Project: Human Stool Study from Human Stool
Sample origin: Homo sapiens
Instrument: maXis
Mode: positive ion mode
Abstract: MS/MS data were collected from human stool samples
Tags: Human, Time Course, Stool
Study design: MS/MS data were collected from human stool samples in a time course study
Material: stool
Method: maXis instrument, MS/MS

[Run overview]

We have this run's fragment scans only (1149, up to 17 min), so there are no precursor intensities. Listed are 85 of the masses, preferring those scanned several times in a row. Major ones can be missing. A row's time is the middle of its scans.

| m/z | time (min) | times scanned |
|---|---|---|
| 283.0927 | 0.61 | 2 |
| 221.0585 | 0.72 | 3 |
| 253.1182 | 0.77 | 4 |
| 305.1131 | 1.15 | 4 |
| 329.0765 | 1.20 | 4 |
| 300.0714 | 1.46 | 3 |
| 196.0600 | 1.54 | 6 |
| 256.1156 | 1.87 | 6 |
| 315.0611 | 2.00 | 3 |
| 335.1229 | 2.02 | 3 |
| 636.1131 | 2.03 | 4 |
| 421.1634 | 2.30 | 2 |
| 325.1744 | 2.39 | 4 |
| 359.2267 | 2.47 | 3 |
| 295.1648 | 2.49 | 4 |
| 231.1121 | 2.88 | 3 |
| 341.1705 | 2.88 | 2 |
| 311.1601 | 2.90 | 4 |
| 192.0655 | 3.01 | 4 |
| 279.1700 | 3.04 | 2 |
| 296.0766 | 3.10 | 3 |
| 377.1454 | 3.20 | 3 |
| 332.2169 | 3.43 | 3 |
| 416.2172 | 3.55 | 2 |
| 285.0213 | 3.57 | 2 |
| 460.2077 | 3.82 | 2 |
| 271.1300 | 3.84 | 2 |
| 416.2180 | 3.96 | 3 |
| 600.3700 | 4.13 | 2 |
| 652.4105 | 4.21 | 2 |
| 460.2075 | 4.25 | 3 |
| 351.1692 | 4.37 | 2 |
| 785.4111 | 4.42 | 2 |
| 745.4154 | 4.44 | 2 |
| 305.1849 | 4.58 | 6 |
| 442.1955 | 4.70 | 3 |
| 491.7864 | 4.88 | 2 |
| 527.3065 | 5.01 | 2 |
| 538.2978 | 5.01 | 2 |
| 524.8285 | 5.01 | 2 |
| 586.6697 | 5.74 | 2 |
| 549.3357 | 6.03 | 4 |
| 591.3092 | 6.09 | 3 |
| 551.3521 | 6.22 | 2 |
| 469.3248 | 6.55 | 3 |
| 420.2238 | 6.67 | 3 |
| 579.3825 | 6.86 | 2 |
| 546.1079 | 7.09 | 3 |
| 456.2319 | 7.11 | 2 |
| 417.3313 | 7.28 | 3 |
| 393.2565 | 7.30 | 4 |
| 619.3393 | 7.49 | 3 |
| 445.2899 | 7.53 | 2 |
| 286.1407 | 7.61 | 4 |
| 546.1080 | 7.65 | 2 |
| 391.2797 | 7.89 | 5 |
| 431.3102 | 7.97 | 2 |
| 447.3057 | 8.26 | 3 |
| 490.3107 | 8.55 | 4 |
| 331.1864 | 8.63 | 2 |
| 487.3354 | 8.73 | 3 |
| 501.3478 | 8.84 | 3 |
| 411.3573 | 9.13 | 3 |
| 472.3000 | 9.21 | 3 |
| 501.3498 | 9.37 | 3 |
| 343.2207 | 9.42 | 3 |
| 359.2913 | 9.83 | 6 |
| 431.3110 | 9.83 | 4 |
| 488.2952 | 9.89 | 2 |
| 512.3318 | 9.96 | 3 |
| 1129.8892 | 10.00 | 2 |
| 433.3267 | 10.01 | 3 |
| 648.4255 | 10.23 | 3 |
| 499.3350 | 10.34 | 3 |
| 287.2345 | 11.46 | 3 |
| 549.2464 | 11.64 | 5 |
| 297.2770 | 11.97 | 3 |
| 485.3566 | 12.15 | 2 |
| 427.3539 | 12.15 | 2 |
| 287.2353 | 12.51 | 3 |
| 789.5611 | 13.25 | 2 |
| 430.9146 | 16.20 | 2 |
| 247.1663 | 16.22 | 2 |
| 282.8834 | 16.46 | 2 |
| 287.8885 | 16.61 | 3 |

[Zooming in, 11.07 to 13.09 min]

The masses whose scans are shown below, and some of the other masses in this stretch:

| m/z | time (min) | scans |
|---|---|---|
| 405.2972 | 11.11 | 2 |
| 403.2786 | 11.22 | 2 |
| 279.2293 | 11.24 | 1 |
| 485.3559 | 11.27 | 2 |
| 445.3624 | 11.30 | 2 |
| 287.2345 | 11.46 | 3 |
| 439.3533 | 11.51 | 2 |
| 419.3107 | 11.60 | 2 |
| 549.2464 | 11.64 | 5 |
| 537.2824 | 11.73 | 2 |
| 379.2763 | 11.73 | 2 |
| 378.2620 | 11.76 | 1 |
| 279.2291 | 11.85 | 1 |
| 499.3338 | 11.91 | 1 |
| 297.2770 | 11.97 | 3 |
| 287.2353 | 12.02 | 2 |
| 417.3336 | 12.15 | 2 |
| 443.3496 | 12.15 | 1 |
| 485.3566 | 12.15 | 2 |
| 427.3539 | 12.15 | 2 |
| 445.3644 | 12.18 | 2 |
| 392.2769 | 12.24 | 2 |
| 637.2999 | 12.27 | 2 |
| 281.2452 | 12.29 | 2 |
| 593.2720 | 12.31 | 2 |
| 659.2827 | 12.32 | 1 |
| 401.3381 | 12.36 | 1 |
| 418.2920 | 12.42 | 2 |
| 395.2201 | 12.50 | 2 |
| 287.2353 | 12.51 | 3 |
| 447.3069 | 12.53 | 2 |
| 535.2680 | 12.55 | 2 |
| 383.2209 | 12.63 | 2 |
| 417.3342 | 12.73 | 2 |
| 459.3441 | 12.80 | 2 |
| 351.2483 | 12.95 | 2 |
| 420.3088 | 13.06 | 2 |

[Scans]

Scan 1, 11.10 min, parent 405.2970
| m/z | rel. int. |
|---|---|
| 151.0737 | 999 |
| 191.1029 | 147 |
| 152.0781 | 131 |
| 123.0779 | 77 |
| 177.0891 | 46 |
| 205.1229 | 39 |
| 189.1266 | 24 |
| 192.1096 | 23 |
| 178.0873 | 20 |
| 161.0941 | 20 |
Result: [M+H]+ of C25H40O4; a weak lead is 11'-Carboxy-gamma-chromanol, Cc1c(O)cc2c(c1C)OC(C)(CCCC(C)CCCC(C)CCC(=O)O)CC2 or something close to it. This scan alone may not settle the call. Estimated probability 0.60.
Annotated peaks:
  m/z 151.0737 C9H11O2+
  m/z 177.0891 C11H13O2+

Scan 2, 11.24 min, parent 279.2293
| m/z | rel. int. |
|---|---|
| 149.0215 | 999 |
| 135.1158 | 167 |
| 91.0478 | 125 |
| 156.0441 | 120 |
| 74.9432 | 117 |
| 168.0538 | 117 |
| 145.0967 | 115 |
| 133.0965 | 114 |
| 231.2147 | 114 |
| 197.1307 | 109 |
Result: Tentative composition C18H31O2+. This scan alone may not settle the call. Some main peaks are unassigned, so the spectrum may be mixed.

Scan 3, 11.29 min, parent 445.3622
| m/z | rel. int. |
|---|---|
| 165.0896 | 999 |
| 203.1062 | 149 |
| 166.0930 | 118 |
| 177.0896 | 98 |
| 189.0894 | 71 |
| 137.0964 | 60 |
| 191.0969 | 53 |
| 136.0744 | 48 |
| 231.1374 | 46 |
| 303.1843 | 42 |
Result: Tentative composition C29H49O3+. Estimated probability 0.86. Class: Prenol lipids.
Annotated peaks:
  m/z 137.0964 C9H13O+
  m/z 165.0896 C10H13O2+
  m/z 177.0896 C11H13O2+
  m/z 189.0894 C12H13O2+
  m/z 203.1062 C13H15O2+
  m/z 231.1374 C15H19O2+

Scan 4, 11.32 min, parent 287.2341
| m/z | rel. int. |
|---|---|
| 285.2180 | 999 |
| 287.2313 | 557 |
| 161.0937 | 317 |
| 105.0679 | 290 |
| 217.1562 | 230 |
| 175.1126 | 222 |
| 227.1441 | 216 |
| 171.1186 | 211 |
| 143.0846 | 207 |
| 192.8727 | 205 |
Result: Tentative formulas, best first: C15H31N2O3+, score 0.12. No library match.

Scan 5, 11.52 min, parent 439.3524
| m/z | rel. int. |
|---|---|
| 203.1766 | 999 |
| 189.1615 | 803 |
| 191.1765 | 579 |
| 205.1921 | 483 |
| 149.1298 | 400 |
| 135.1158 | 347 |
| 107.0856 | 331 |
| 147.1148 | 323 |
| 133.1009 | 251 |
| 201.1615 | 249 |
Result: Ion formula C30H47O2+; adduct and structure open. Some main peaks are unassigned, so the spectrum may be mixed.

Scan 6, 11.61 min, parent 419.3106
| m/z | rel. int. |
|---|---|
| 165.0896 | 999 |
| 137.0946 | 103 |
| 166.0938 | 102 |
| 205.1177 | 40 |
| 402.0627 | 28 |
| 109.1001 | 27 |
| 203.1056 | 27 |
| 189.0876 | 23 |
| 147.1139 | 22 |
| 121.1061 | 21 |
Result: Tentative formulas, best first: C21H43N2O6+, score 0.19. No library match.

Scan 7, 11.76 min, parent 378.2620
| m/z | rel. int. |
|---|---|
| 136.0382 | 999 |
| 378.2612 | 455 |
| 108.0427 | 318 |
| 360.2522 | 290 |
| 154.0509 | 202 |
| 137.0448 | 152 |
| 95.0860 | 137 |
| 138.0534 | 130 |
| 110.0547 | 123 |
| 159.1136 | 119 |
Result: Tentative composition C22H36NO4+. Estimated probability 0.80.
Annotated peaks:
  m/z 95.0860 C7H11+
  m/z 108.0427 C6H6NO+
  m/z 136.0382 C7H6NO2+
  m/z 138.0534 C7H8NO2+
  m/z 154.0509 C7H8NO3+
  m/z 360.2522 C22H34NO3+ (loss of H2O)
  m/z 378.2612 precursor

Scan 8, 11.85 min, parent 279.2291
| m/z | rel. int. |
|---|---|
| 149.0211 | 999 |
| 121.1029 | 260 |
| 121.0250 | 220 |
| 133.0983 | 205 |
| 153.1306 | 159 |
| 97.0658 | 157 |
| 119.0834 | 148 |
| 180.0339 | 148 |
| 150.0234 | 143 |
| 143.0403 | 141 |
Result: No formula scored well. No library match.

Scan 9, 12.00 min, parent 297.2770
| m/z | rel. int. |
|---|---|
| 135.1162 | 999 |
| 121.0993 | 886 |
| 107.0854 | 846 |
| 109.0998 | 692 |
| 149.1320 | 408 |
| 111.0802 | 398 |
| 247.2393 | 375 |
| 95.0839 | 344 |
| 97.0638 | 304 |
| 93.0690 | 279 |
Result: Tentatively the lipid FA 18:1 methyl ester (C19H36O2, [M+H]+). Estimated probability 0.56.
Annotated peaks:
  m/z 93.0690 C7H9+
  m/z 95.0839 C7H11+
  m/z 97.0638 C6H9O+
  m/z 107.0854 C8H11+
  m/z 109.0998 C8H13+
  m/z 111.0802 C7H11O+
  m/z 121.0993 C9H13+
  m/z 135.1162 C10H15+
  m/z 149.1320 C11H17+
  m/z 247.2393 C18H31+

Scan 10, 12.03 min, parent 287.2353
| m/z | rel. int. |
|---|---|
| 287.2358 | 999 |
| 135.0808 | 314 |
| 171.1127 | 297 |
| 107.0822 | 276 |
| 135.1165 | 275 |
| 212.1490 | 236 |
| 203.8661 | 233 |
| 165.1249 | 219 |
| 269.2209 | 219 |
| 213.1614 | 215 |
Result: Tentative composition C20H31O+. This scan alone may not settle the call. Some main peaks are unassigned, so the spectrum may be mixed.

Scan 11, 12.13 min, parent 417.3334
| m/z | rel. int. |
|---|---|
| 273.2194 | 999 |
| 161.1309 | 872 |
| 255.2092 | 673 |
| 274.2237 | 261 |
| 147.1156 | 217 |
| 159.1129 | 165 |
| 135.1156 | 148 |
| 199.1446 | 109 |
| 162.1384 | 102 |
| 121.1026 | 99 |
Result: Likely Tigogenin, CC1CCC2(OC1)OC1CC3C4CCC5CC(O)CCC5(C)C4CCC3(C)C1C2C or a close isomer (C27H44O3, [M+H]+). Estimated probability 0.89. Class: Prenol lipids.
Annotated peaks:
  m/z 121.1026 C9H13+
  m/z 135.1156 C10H15+
  m/z 147.1156 C11H15+
  m/z 161.1309 C12H17+
  m/z 255.2092 C19H27+
  m/z 273.2194 C19H29O+
Candidates for C27H44O3 [M+H]+, with the chance of each:
  Tigogenin, CC1CCC2(OC1)OC1CC3C4CCC5CC(O)CCC5(C)C4CCC3(C)C1C2C: 0.27
  CC1CCC2(OC1)OC1CC3C4CCC5CCC(O)CC5(C)C4CCC3(C)C1C2C: 0.09
  CC1=C(CCC(C)CO)OC2CC3C4CCC5CC(O)CCC5(C)C4CCC3(C)C12: 0.03
  not listed: 0.61

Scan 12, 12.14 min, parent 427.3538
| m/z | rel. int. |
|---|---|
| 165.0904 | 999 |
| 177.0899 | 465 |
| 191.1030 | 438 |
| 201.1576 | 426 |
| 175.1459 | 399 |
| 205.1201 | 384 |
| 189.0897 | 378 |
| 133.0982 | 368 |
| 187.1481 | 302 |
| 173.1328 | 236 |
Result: Tentative composition C29H47O2+. This scan alone may not settle the call. Some main peaks are unassigned, so the spectrum may be mixed.

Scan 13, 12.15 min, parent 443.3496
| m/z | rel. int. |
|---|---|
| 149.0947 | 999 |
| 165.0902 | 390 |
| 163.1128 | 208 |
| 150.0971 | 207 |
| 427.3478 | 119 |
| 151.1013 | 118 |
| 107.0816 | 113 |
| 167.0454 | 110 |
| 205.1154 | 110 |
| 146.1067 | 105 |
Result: Ion formula C29H47O3+; adduct and structure open. This scan alone may not settle the call. Estimated probability 0.95.
Annotated peaks:
  m/z 149.0947 C10H13O+
  m/z 163.1128 C11H15O+
  m/z 165.0902 C10H13O2+
Candidates for C29H46O3 [M+H]+, with the chance of each:
  CC(C)=CCCC(C)=CCCC(C)=CCCC(C)(O)CCc1c(C)c(O)c(C)c(C)c1O: 0.13
  CC(C)=CCCC(C)=CCCC(C)=CCCC(C)(O)CCc1c(C)c(C)c(O)c(O)c1C: 0.04
  not listed: 0.83

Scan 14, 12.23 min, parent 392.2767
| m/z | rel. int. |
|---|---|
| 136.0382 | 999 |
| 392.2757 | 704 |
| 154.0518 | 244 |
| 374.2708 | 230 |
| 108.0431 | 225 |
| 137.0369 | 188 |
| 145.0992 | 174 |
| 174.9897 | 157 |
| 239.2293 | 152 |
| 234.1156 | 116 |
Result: Tentative composition C23H38NO4+. This scan alone may not settle the call. Estimated probability 0.75.
Annotated peaks:
  m/z 108.0431 C6H6NO+
  m/z 136.0382 C7H6NO2+
  m/z 154.0518 C7H8NO3+
  m/z 374.2708 C23H36NO3+ (loss of H2O)
  m/z 392.2757 precursor

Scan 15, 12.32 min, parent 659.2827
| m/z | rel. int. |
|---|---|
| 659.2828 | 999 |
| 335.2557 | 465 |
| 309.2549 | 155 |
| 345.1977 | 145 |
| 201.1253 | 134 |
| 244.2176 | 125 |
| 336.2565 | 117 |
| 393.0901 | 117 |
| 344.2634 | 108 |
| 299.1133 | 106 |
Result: No formula scored well. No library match.

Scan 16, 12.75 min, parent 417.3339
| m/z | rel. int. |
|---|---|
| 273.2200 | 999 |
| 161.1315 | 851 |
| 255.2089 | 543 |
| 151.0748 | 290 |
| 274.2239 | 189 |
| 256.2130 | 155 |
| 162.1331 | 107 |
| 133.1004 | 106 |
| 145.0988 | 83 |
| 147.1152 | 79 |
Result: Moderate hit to Tigogenin, CC12CCC(O)CC1CCC1C2CCC2(C)C1CC1OC3(CCC(C)CO3)C(C)C12; C27H44O3 as [M+H]+. The formula is firmer than the structure. Compound class: Prenol lipids.
Annotated peaks:
  m/z 133.1004 C10H13+
  m/z 147.1152 C11H15+
  m/z 161.1315 C12H17+
  m/z 255.2089 C19H27+
  m/z 273.2200 C19H29O+

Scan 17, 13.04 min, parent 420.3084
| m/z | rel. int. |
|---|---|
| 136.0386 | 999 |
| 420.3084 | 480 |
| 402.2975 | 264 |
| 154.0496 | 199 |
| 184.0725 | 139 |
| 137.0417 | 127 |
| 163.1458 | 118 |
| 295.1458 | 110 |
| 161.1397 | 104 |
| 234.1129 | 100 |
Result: Tentative composition C25H42NO4+. Estimated probability 0.54. Class: Benzene and substituted derivatives.
Annotated peaks:
  m/z 136.0386 C7H6NO2+
  m/z 154.0496 C7H8NO3+
  m/z 234.1129 C13H16NO3+
  m/z 402.2975 C25H40NO3+ (loss of H2O)
  m/z 420.3084 precursor

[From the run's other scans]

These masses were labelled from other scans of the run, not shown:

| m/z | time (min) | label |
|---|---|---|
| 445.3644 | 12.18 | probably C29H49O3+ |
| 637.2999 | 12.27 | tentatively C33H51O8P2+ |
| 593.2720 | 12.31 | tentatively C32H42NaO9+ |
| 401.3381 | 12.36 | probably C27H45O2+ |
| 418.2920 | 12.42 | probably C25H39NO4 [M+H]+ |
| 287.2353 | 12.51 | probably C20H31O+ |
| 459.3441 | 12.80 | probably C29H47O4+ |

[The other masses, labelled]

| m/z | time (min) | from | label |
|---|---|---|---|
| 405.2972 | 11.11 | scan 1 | tentatively 11'-Carboxy-gamma-chromanol or an isomer, C25H40O4 [M+H]+ |
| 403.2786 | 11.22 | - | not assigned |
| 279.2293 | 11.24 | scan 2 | tentatively C18H31O2+ (the spectrum may be mixed) |
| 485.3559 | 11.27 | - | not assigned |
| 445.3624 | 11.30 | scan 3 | tentatively C29H49O3+ |
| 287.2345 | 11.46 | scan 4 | not assigned |
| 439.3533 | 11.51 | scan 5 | probably C30H47O2+ (the spectrum may be mixed) |
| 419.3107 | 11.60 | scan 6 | not assigned |
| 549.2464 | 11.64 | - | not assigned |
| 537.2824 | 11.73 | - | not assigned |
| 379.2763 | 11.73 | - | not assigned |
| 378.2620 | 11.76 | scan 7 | tentatively C22H36NO4+ |
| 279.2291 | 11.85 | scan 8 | not assigned |
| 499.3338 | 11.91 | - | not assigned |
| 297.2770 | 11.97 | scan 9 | tentatively FA 18:1 methyl ester, C19H36O2 [M+H]+ |
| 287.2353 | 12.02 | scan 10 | tentatively C20H31O+ (the spectrum may be mixed) |
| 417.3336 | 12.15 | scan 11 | likely Tigogenin or an isomer, C27H44O3 [M+H]+ |
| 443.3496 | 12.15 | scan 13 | probably C29H47O3+ |
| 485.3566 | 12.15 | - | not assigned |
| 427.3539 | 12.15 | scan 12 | tentatively C29H47O2+ (the spectrum may be mixed) |
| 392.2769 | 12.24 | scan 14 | tentatively C23H38NO4+ |
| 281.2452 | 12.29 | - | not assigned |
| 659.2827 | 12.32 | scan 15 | not assigned |
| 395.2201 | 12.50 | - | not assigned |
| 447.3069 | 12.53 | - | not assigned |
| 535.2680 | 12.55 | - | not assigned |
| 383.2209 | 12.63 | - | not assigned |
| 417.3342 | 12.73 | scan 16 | tentatively Tigogenin or an isomer, C27H44O3 [M+H]+ |
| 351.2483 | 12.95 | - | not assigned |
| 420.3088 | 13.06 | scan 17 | tentatively C25H42NO4+ |